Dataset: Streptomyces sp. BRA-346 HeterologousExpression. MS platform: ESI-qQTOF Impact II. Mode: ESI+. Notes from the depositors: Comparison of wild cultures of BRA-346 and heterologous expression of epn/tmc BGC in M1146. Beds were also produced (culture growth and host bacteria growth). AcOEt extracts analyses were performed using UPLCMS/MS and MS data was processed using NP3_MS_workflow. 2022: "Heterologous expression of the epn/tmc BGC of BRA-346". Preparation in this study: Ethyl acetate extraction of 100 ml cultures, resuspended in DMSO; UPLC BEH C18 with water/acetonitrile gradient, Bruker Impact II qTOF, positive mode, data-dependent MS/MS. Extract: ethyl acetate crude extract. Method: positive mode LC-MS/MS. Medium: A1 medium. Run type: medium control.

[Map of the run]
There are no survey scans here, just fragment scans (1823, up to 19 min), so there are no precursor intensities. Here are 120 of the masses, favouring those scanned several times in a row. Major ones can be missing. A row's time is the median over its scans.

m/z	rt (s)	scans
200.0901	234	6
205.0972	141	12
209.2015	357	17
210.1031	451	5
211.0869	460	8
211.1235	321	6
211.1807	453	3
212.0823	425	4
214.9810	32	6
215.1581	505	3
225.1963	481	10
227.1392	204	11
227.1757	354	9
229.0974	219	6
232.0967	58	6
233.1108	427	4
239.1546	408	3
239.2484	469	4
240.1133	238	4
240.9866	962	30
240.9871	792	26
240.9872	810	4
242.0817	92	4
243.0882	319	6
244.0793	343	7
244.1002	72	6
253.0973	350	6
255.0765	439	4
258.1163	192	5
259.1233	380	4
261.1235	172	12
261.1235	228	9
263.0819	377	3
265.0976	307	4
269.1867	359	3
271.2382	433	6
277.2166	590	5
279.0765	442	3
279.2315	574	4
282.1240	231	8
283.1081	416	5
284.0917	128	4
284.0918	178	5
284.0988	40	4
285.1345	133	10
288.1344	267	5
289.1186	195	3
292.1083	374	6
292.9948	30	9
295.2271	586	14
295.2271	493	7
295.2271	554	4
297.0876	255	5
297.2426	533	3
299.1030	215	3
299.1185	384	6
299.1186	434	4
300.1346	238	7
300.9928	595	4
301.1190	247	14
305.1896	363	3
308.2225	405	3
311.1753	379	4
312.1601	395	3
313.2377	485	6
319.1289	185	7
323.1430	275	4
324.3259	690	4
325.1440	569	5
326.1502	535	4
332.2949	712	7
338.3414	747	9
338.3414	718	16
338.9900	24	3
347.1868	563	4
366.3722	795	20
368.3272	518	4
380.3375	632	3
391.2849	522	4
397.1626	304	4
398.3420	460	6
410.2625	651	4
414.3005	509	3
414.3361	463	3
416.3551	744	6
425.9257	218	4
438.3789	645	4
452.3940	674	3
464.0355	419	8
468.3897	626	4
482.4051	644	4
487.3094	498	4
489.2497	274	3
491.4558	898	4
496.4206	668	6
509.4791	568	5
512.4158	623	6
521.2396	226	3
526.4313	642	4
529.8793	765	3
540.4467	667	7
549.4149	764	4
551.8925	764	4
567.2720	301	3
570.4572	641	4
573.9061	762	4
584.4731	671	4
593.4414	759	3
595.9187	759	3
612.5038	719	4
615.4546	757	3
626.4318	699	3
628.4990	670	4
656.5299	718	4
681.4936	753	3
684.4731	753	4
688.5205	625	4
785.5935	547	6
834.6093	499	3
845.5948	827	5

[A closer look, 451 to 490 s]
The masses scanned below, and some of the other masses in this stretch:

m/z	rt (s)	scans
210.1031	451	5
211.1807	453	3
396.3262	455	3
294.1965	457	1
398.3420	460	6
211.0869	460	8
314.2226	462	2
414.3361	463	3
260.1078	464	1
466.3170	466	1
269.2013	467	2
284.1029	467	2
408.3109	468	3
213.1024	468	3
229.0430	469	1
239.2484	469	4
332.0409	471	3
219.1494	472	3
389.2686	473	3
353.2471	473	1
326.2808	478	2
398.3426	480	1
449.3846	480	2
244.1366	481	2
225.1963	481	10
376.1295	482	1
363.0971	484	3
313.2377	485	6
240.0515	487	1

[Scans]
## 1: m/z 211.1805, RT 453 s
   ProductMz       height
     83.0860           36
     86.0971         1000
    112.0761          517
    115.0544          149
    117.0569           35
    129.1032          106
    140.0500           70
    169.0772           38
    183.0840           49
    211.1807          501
[M+H]+ of C12H22N2O, probably N-cyclohexylpiperidine-1-carboxamide, O=C(NC1CCCCC1)N1CCCCC1.
Annotated peaks:
211.1807 C12H23N2O+ precursor
129.1032 C6H13N2O+ from *NC(=O)N1CCCCC1
115.0544 C9H7+
112.0761 C6H10NO+ from *C(=O)N1CCCCC1
86.0971 C5H12N+ from *N1CCCCC1
Ranked candidates for C12H22N2O [M+H]+:
N-cyclohexylpiperidine-1-carboxamide, O=C(NC1CCCCC1)N1CCCCC1, p=70%
none of these, p=30%

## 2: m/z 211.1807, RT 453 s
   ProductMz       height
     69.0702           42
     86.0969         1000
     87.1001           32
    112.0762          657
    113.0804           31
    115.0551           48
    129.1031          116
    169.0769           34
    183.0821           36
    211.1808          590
The ion is C12H23N2O+.
Annotated peaks:
211.1808 C12H23N2O+ precursor
129.1031 C6H13N2O+ (loss of C6H10)
115.0551 C9H7+
112.0762 C6H10NO+ (loss of C6H13N)
86.0969 C5H12N+
69.0702 C5H9+

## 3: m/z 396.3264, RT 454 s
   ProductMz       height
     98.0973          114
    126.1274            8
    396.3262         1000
Ion C27H42NO+, likely [M+H]+ of C27H41NO; structure open.
Annotated peaks:
396.3262 C27H42NO+ precursor
126.1274 C8H16N+
98.0973 C6H12N+
Ranked candidates for C27H41NO [M+H]+:
CC1CCC2C(C)C3C(CC4C5CCC6CC=CC(=O)C6(C)C5CCC43C)N2C1, p=10%
CC1CCC2C(C)C3=C(CC4C5CCC6CC(=O)CCC6(C)C5CCC34C)N2C1, p=9%
CC1CCC(C(C)C2(C)CCC3C2=CCC2C3CC=C3C=C(O)CCC32C)NC1, p=7%
none of these, p=74%

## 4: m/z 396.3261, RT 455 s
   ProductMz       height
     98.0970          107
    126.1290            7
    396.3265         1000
Ion C27H42NO+, likely [M+H]+ of C27H41NO; structure open.
Annotated peaks:
396.3265 C27H42NO+ precursor
126.1290 C8H16N+
98.0970 C6H12N+
Ranked candidates for C27H41NO [M+H]+:
CC1CCC2C(C)C3C(CC4C5CCC6CC=CC(=O)C6(C)C5CCC43C)N2C1, p=10%
CC1CCC2C(C)C3=C(CC4C5CCC6CC(=O)CCC6(C)C5CCC34C)N2C1, p=9%
CC1CCC(C(C)C2(C)CCC3C2=CCC2C3CC=C3C=C(O)CCC32C)NC1, p=7%
none of these, p=74%

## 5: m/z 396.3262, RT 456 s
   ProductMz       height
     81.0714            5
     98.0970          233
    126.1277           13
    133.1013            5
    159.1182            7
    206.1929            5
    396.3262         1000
Best ion formula, uncertain: C27H42NO+.
Annotated peaks:
396.3262 C27H42NO+ precursor
126.1277 C8H16N+
98.0970 C6H12N+

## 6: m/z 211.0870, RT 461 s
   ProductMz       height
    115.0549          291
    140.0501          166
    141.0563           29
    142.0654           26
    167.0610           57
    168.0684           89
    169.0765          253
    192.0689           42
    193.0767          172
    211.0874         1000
Tentatively 1-acetyl beta carboline, CC(=O)c1nccc2c1[nH]c1ccccc12 or a related isomer (C13H10N2O, [M+H]+).
Annotated peaks:
211.0874 C13H11N2O+ precursor
193.0767 C13H9N2+ (loss of H2O)
192.0689 C13H8N2+•
169.0765 C11H9N2+ (loss of C2H2O)
168.0684 C11H8N2+•
167.0610 C11H7N2+ (loss of C2H4O)
142.0654 C10H8N+ (loss of C3H3NO)
140.0501 C10H6N+ (loss of C3H5NO)
115.0549 C9H7+ (loss of C4H4N2O)
Ranked candidates for C13H10N2O [M+H]+:
1-acetyl beta carboline, CC(=O)c1nccc2c1[nH]c1ccccc12, p=48%
1-(1H-perimidin-2-yl)ethanone, CC(=O)C1=Nc2cccc3cccc(c23)N1, p=6%
1-(9H-pyrido[3,4-b]indol-4-yl)ethanone, CC(=O)c1cncc2[nH]c3ccccc3c12, p=3%
none of these, p=43%

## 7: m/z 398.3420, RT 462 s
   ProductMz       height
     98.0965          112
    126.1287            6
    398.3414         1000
Tentatively Solanidine, CC1CCC2C(C)C3C(CC4C5CC=C6CC(O)CCC6(C)C5CCC43C)N2C1 (C27H43NO, [M+H]+). Likely class: Steroids and steroid derivatives.
Annotated peaks:
398.3414 C27H44NO+ precursor
126.1287 C8H16N+
98.0965 C6H12N+
Ranked candidates for C27H43NO [M+H]+:
Solanidine, CC1CCC2C(C)C3C(CC4C5CC=C6CC(O)CCC6(C)C5CCC43C)N2C1, p=56%
CC1=C2CC3C(CC=C4CC(O)CCC43C)C2CCC1C(C)C1CCC(C)CN1, p=5%
none of these, p=39%

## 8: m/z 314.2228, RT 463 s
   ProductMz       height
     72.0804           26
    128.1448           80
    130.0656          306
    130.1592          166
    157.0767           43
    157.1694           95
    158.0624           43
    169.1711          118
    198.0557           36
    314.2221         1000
Candidate ion formulas, none certain: C19H28N3O+, score 0.75. The first would be C19H27N3O as [M+H]+. Assuming C19H28N3O+: assigned product ions: 169.1711 C10H21N2+, 157.0767 C10H9N2+, 130.1592 C8H20N+, 130.0656 C9H8N+, 128.1448 C8H18N+, 72.0804 C4H10N+. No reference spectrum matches.

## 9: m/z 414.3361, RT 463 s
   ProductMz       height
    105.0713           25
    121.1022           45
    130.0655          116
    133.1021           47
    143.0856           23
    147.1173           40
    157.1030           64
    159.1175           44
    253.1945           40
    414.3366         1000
Tentatively Solasodine, CC1CCC2(NC1)OC1CC3C4CC=C5CC(O)CCC5(C)C4CCC3(C)C1C2C (C27H43NO2, [M+H]+). Likely class: Steroids and steroid derivatives.
Annotated peaks:
414.3366 C27H44NO2+ precursor
159.1175 C12H15+
147.1173 C11H15+
143.0856 C11H11+
133.1021 C10H13+
130.0655 C9H8N+
121.1022 C9H13+
105.0713 C8H9+
Ranked candidates for C27H43NO2 [M+H]+:
Solasodine, CC1CCC2(NC1)OC1CC3C4CC=C5CC(O)CCC5(C)C4CCC3(C)C1C2C, p=58%
CC1=C(CCC(C)CN)OC2CC3C4CC=C5CC(O)CCC5(C)C4CCC3(C)C12, p=5%
CC1CCC2(NC1)OC1CC3C4CCC5CCC=C(O)C5(C)C4CCC3(C)C1C2C, p=4%
none of these, p=33%

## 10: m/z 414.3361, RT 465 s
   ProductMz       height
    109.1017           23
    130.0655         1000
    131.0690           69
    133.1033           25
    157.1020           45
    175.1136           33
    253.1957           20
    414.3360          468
The ion is C27H44NO2+.
Annotated peaks:
414.3360 C27H44NO2+ precursor
157.1020 C12H13+
130.0655 C9H8N+

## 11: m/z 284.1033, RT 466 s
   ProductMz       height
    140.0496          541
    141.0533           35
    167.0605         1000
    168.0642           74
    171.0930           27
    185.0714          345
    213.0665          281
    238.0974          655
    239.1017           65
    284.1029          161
Tentatively 2-(9H-pyrido[3,4-b]indole-3-carbonylamino)propanoic acid, CC(NC(=O)c1cc2c(cn1)[nH]c1ccccc12)C(=O)O (C15H13N3O3, [M+H]+).
Annotated peaks:
284.1029 C15H14N3O3+ precursor
213.0665 C12H9N2O2+ (loss of C3H5NO)
185.0714 C11H9N2O+ (loss of C4H5NO2)
167.0605 C11H7N2+
140.0496 C10H6N+
Ranked candidates for C15H13N3O3 [M+H]+:
2-(9H-pyrido[3,4-b]indole-3-carbonylamino)propanoic acid, CC(NC(=O)c1cc2c(cn1)[nH]c1ccccc12)C(=O)O, p=63%
CC(NC(=O)c1nccc2c1[nH]c1ccccc12)C(=O)O (in silico), p=5%
none of these, p=32%

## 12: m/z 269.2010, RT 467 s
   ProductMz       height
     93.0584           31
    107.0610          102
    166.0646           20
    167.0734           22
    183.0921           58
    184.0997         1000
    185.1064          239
6PPD, CC(C)CC(C)Nc1ccc(Nc2ccccc2)cc1; C18H24N2, [M+H]+. No standard was run. Likely class: Organonitrogen compounds.
Annotated peaks:
184.0997 C12H12N2+•
183.0921 C12H11N2+ (loss of C6H14)
107.0610 C6H7N2+
Ranked candidates for C18H24N2 [M+H]+:
6PPD, CC(C)CC(C)Nc1ccc(Nc2ccccc2)cc1, p=96%
none of these, p=4%

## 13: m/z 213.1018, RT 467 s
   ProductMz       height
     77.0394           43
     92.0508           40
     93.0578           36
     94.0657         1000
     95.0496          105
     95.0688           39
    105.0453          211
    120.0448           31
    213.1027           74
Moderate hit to 1,3-Diphenylurea, O=C(Nc1ccccc1)Nc1ccccc1; C13H12N2O as [M+H]+. The formula is firmer than the structure. Belongs to Benzenoids > Benzene and substituted derivatives.
Annotated peaks:
213.1027 C13H13N2O+ precursor
120.0448 C7H6NO+ (loss of C6H7N)
94.0657 C6H8N+
92.0508 C6H6N+
77.0394 C6H5+

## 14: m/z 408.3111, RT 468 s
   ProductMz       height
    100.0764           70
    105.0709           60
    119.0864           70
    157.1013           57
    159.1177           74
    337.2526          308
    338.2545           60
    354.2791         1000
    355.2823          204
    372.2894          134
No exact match. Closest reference: a known compound, CC(CCC(=O)OCCN)C1CCC2C3C(O)CC4CC(O)CCC4(C)C3CC(O)C12C ([M+H]+ 452.3370), shifted by -44.0262 (-C2H4O). So [M+H]+ of C24H41NO4. The scaffold is a hypothesis.
Annotated peaks:
337.2526 C24H33O+
159.1177 C12H15+
157.1013 C12H13+
119.0864 C9H11+
105.0709 C8H9+
100.0764 C5H10NO+

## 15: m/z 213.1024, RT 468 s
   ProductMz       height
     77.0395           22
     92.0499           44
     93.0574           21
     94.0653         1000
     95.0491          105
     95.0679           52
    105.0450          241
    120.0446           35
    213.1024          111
[M+H]+ of C13H12N2O, probably 1,3-Diphenylurea, O=C(Nc1ccccc1)Nc1ccccc1. Likely class: Benzene and substituted derivatives.
Annotated peaks:
213.1024 C13H13N2O+ precursor
105.0450 C6H5N2+
95.0491 C6H7O+
94.0653 C6H8N+ from *Nc1ccccc1
92.0499 C6H6N+ from *Nc1ccccc1
Ranked candidates for C13H12N2O [M+H]+:
1,3-Diphenylurea, O=C(Nc1ccccc1)Nc1ccccc1, p=89%
N,2-diphenyloxaziridin-3-amine, c1ccc(NC2ON2c2ccccc2)cc1, p=3%
none of these, p=8%

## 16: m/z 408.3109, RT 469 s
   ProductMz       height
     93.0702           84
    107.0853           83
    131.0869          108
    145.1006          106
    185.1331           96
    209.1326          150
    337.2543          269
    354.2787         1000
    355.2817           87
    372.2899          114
Ion C24H42NO4+, likely [M+H]+ of C24H41NO4; structure open. Likely class: Steroids and steroid derivatives.
Annotated peaks:
372.2899 C24H38NO2+ (loss of 2 H2O)
337.2543 C24H33O+
209.1326 C16H17+
185.1331 C14H17+
131.0869 C10H11+
107.0853 C8H11+
93.0702 C7H9+
Ranked candidates for C24H41NO4 [M+H]+:
CC(CCC(N)=O)C1CCC2C3C(O)CC4CC(O)CCC4(C)C3CC(O)C12C, p=19%
CC(CCC(N)=O)C1CCC2C3C(O)C(O)C4CC(O)CCC4(C)C3CCC12C (in silico), p=3%
none of these, p=78%

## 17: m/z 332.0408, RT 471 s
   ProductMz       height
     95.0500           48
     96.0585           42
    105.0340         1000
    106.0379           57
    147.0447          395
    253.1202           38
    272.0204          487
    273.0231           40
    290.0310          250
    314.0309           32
The ion is best explained as C15H10NO8+.
Annotated peaks:
290.0310 C13H8NO7+ (loss of C2H2O)
147.0447 C9H7O2+
105.0340 C7H5O+

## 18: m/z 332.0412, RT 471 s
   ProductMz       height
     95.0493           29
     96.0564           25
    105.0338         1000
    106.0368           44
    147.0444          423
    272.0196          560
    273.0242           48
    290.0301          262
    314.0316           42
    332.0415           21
Candidate ion formulas, none certain: C15H10NO8+, score 0.78. The first would be C15H9NO8 as [M+H]+. Assuming C15H10NO8+: fragments: 314.0316 C15H8NO7+, 290.0301 C13H8NO7+, 147.0444 C9H7O2+, 105.0338 C7H5O+. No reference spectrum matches.

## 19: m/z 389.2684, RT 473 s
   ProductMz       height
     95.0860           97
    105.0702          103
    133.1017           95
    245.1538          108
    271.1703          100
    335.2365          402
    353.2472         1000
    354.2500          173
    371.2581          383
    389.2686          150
The ion is C24H37O4+.

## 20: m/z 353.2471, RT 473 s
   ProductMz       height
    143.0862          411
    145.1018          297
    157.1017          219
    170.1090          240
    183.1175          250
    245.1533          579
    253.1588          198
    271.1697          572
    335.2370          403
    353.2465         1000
Precursor loses H2O to 335.2370. By mass alone: 157.1017 C12H13+, 145.1018 C11H13+, 143.0862 C11H11+. Formula: undetermined. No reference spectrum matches.

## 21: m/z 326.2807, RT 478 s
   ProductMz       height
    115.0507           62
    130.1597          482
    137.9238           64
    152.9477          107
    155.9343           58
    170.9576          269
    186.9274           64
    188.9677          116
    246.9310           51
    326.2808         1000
By mass alone: 130.1597 C8H20N+, 115.0507 C4H7N2O2+. Formula: undetermined. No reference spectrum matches.

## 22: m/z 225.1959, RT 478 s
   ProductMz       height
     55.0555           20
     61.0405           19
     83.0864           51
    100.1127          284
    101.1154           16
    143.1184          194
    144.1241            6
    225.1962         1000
Dicyclohexylurea, O=C(NC1CCCCC1)NC1CCCCC1; C13H24N2O, [M+H]+. No standard was run. Likely class: Organic carbonic acids and derivatives.
Annotated peaks:
225.1962 C13H25N2O+ precursor
143.1184 C7H15N2O+ from *NC(=O)NC1CCCCC1
100.1127 C6H14N+ from *NC1CCCCC1
83.0864 C6H11+ from *C1CCCCC1
Ranked candidates for C13H24N2O [M+H]+:
Dicyclohexylurea, O=C(NC1CCCCC1)NC1CCCCC1, p=98%
none of these, p=2%

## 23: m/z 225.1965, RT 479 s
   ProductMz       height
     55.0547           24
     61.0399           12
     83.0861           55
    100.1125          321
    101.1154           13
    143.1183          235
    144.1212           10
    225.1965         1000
The ion is C13H25N2O+. Likely class: Organic carbonic acids and derivatives.
Annotated peaks:
225.1965 C13H25N2O+ precursor
143.1183 C7H15N2O+ (loss of C6H10)
100.1125 C6H14N+
83.0861 C6H11+
55.0547 C4H7+

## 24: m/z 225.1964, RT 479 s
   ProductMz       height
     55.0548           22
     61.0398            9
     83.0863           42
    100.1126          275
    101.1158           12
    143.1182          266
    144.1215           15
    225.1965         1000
The ion is C13H25N2O+. Likely class: Organic carbonic acids and derivatives.
Annotated peaks:
225.1965 C13H25N2O+ precursor
143.1182 C7H15N2O+ (loss of C6H10)
100.1126 C6H14N+
83.0863 C6H11+
55.0548 C4H7+

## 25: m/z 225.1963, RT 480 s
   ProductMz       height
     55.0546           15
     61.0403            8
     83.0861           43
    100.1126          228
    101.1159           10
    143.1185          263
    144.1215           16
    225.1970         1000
The ion is C13H25N2O+. Likely class: Organic carbonic acids and derivatives.
Annotated peaks:
225.1970 C13H25N2O+ precursor
143.1185 C7H15N2O+ (loss of C6H10)
100.1126 C6H14N+
83.0861 C6H11+
55.0546 C4H7+

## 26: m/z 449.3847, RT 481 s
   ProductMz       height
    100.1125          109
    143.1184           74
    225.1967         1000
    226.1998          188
Elutes with scan 22, and the two masses fit one molecule, C13H24N2O, as [M+H]+ there and [2M+H]+ here. So this ion is probably C26H49N4O2+.
Annotated peaks:
225.1967 C13H25N2O+
143.1184 C7H15N2O+
100.1125 C6H14N+

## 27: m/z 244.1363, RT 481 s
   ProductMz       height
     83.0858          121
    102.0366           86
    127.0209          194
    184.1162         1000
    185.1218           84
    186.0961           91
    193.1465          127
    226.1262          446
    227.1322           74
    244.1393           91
Ion C12H22NO2S+, likely [M+H]+ of C12H21NO2S; structure open.
Annotated peaks:
244.1393 C12H22NO2S+ precursor
226.1262 C12H20NOS+ (loss of H2O)
193.1465 C12H19NO+•
186.0961 C9H16NOS+ (loss of C3H6O)
184.1162 C10H18NS+ (loss of C2H4O2)
127.0209 C6H7OS+
83.0858 C6H11+

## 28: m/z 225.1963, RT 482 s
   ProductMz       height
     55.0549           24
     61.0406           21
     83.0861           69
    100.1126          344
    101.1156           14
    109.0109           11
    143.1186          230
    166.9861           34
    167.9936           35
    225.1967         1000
Dicyclohexylurea, O=C(NC1CCCCC1)NC1CCCCC1; C13H24N2O, [M+H]+. No standard was run. Likely class: Organic carbonic acids and derivatives.
Annotated peaks:
225.1967 C13H25N2O+ precursor
143.1186 C7H15N2O+ from *NC(=O)NC1CCCCC1
100.1126 C6H14N+ from *NC1CCCCC1
83.0861 C6H11+ from *C1CCCCC1
55.0549 C4H7+
Ranked candidates for C13H24N2O [M+H]+:
Dicyclohexylurea, O=C(NC1CCCCC1)NC1CCCCC1, p=96%
none of these, p=4%

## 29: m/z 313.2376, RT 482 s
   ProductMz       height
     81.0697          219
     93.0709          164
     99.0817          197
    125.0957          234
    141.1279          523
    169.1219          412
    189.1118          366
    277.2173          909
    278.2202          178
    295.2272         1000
The ion is C18H33O4+.
Annotated peaks:
295.2272 C18H31O3+ (loss of H2O)
277.2173 C18H29O2+ (loss of 2 H2O)
141.1279 C9H17O+
125.0957 C8H13O+
99.0817 C6H11O+
93.0709 C7H9+
81.0697 C6H9+

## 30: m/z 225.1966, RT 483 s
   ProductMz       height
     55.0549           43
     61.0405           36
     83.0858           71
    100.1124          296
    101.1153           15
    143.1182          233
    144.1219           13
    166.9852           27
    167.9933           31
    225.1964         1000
Dicyclohexylurea, O=C(NC1CCCCC1)NC1CCCCC1; C13H24N2O, [M+H]+. No standard was run. Likely class: Organic carbonic acids and derivatives.
Annotated peaks:
225.1964 C13H25N2O+ precursor
143.1182 C7H15N2O+ from *NC(=O)NC1CCCCC1
100.1124 C6H14N+ from *NC1CCCCC1
83.0858 C6H11+ from *C1CCCCC1
55.0549 C4H7+
Ranked candidates for C13H24N2O [M+H]+:
Dicyclohexylurea, O=C(NC1CCCCC1)NC1CCCCC1, p=96%
none of these, p=4%

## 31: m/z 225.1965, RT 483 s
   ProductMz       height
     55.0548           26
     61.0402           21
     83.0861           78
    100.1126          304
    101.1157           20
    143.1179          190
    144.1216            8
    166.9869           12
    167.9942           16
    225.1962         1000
Dicyclohexylurea, O=C(NC1CCCCC1)NC1CCCCC1; C13H24N2O, [M+H]+. No standard was run. Likely class: Organic carbonic acids and derivatives.
Annotated peaks:
225.1962 C13H25N2O+ precursor
143.1179 C7H15N2O+ from *NC(=O)NC1CCCCC1
100.1126 C6H14N+ from *NC1CCCCC1
83.0861 C6H11+ from *C1CCCCC1
55.0548 C4H7+
Ranked candidates for C13H24N2O [M+H]+:
Dicyclohexylurea, O=C(NC1CCCCC1)NC1CCCCC1, p=97%
none of these, p=3%

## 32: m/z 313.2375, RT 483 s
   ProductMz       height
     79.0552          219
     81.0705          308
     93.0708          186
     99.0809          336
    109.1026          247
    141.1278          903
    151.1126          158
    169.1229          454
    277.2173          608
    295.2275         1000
The ion is C18H33O4+.
Annotated peaks:
295.2275 C18H31O3+ (loss of H2O)
277.2173 C18H29O2+ (loss of 2 H2O)
169.1229 C10H17O2+
151.1126 C10H15O+
141.1278 C9H17O+
109.1026 C8H13+
99.0809 C6H11O+
93.0708 C7H9+
81.0705 C6H9+
79.0552 C6H7+

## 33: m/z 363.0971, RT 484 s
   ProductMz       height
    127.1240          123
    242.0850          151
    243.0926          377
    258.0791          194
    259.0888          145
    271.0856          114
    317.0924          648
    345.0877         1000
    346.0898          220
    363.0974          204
Ion C20H15N2O5+, likely [M+H]+ of C20H14N2O5; structure open.
Annotated peaks:
363.0974 C20H15N2O5+ precursor
345.0877 C20H13N2O4+ (loss of H2O)
317.0924 C19H13N2O3+ (loss of CH2O2)
259.0888 C17H11N2O+
258.0791 C17H10N2O+•
243.0926 C17H11N2+
242.0850 C17H10N2+•

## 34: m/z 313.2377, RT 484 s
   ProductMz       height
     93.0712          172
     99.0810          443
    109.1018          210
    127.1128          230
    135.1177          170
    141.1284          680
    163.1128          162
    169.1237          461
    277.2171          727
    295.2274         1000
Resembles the [M+H]+ spectrum of FA 18:2;O (m/z 297.2424); the precursor differs by +O. Ion C18H33O4+, neutral C18H32O4. The link is tentative.
Annotated peaks:
295.2274 C18H31O3+ (loss of H2O)
277.2171 C18H29O2+ (loss of 2 H2O)
169.1237 C10H17O2+
163.1128 C11H15O+
135.1177 C10H15+
127.1128 C8H15O+
109.1018 C8H13+
99.0810 C6H11O+
93.0712 C7H9+

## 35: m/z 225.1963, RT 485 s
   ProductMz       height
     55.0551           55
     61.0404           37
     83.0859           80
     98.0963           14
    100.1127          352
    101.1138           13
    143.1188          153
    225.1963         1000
Dicyclohexylurea, O=C(NC1CCCCC1)NC1CCCCC1; C13H24N2O, [M+H]+. No standard was run. Likely class: Organic carbonic acids and derivatives.
Annotated peaks:
225.1963 C13H25N2O+ precursor
143.1188 C7H15N2O+ from *NC(=O)NC1CCCCC1
100.1127 C6H14N+ from *NC1CCCCC1
98.0963 C6H12N+ from *NC1CCCCC1
83.0859 C6H11+ from *C1CCCCC1
55.0551 C4H7+
Ranked candidates for C13H24N2O [M+H]+:
Dicyclohexylurea, O=C(NC1CCCCC1)NC1CCCCC1, p=99%
none of these, p=1%

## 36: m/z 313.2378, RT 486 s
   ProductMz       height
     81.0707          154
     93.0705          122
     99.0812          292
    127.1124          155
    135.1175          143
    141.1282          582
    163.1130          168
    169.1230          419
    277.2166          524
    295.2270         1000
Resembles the [M+H]+ spectrum of FA 18:2;O (m/z 297.2424); the precursor differs by +O. Formula C18H32O4, [M+H]+. The scaffold is a hypothesis.
Annotated peaks:
295.2270 C18H31O3+ (loss of H2O)
277.2166 C18H29O2+ (loss of 2 H2O)
169.1230 C10H17O2+
163.1130 C11H15O+
135.1175 C10H15+
127.1124 C8H15O+
99.0812 C6H11O+
93.0705 C7H9+
81.0707 C6H9+

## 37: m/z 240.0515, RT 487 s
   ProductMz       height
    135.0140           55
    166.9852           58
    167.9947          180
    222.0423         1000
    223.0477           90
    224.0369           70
Tentatively 1-(1,3-benzothiazol-2-ylsulfanyl)-2-methylpropan-2-ol, CC(C)(O)CSc1nc2ccccc2s1 (C11H13NOS2, [M+H]+). Likely class: Benzothiazoles.
Annotated peaks:
222.0423 C11H12NS2+ (loss of H2O)
167.9947 C7H6NS2+ (loss of C4H8O)
Ranked candidates for C11H13NOS2 [M+H]+:
1-(1,3-benzothiazol-2-ylsulfanyl)-2-methylpropan-2-ol, CC(C)(O)CSc1nc2ccccc2s1, p=61%
none of these, p=39%

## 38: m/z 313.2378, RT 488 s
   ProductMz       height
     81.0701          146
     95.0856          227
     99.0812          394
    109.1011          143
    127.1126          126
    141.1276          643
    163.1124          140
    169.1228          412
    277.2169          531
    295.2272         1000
The ion is C18H33O4+.
Annotated peaks:
295.2272 C18H31O3+ (loss of H2O)
277.2169 C18H29O2+ (loss of 2 H2O)
169.1228 C10H17O2+
163.1124 C11H15O+
141.1276 C9H17O+
127.1126 C8H15O+
109.1011 C8H13+
99.0812 C6H11O+
95.0856 C7H11+
81.0701 C6H9+

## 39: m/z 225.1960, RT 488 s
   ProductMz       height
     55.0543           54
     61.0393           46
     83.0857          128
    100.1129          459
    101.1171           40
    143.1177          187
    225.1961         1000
Dicyclohexylurea, O=C(NC1CCCCC1)NC1CCCCC1; C13H24N2O, [M+H]+. No standard was run. Likely class: Organic carbonic acids and derivatives.
Annotated peaks:
225.1961 C13H25N2O+ precursor
143.1177 C7H15N2O+ from *NC(=O)NC1CCCCC1
100.1129 C6H14N+ from *NC1CCCCC1
83.0857 C6H11+ from *C1CCCCC1
55.0543 C4H7+
Ranked candidates for C13H24N2O [M+H]+:
Dicyclohexylurea, O=C(NC1CCCCC1)NC1CCCCC1, p=99%
none of these, p=1%

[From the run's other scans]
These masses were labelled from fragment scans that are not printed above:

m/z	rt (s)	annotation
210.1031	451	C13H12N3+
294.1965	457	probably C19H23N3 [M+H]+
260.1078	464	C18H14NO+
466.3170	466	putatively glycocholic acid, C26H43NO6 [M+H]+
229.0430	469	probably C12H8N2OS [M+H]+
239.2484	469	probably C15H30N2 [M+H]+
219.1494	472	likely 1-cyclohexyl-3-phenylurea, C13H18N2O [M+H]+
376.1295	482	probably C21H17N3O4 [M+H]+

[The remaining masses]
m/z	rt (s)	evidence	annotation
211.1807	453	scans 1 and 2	likely N-cyclohexylpiperidine-1-carboxamide, C12H22N2O [M+H]+, usually a lab contaminant
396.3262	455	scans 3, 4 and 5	probably C27H41NO [M+H]+
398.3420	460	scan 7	tentatively Solanidine, C27H43NO [M+H]+
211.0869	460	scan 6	tentatively 1-acetyl beta carboline or an isomer, C13H10N2O [M+H]+
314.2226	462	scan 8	not assigned
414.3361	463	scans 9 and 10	tentatively Solasodine, C27H43NO2 [M+H]+
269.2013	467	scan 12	6PPD, C18H24N2 [M+H]+, usually a lab contaminant
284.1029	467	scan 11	tentatively 2-(9H-pyrido[3,4-b]indole-3-carbonylamino)propanoic acid, C15H13N3O3 [M+H]+
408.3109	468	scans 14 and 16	probably C24H41NO4 [M+H]+
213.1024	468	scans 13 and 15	likely 1,3-Diphenylurea, C13H12N2O [M+H]+, usually a lab contaminant
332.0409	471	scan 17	C15H10NO8+
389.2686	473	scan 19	probably C24H37O4+
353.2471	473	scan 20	not assigned
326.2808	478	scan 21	not assigned
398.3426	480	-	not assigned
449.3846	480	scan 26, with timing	probably [2M+H]+ of the molecule that gives 225.1963 (Dicyclohexylurea), usually a lab contaminant
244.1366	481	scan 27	probably C12H21NO2S [M+H]+
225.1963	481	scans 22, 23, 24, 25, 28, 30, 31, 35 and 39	Dicyclohexylurea, C13H24N2O [M+H]+, usually a lab contaminant
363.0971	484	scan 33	probably C20H14N2O5 [M+H]+
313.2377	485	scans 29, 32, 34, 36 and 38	probably C18H32O4 [M+H]+
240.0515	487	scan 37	tentatively 1-(1,3-benzothiazol-2-ylsulfanyl)-2-methylpropan-2-ol, C11H13NOS2 [M+H]+, usually a lab contaminant

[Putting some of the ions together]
- At 481 s, 2 masses probably come from one molecule, Dicyclohexylurea (C13H24N2O), usually a lab contaminant: 225.1963 [M+H]+ and 449.3846 [2M+H]+.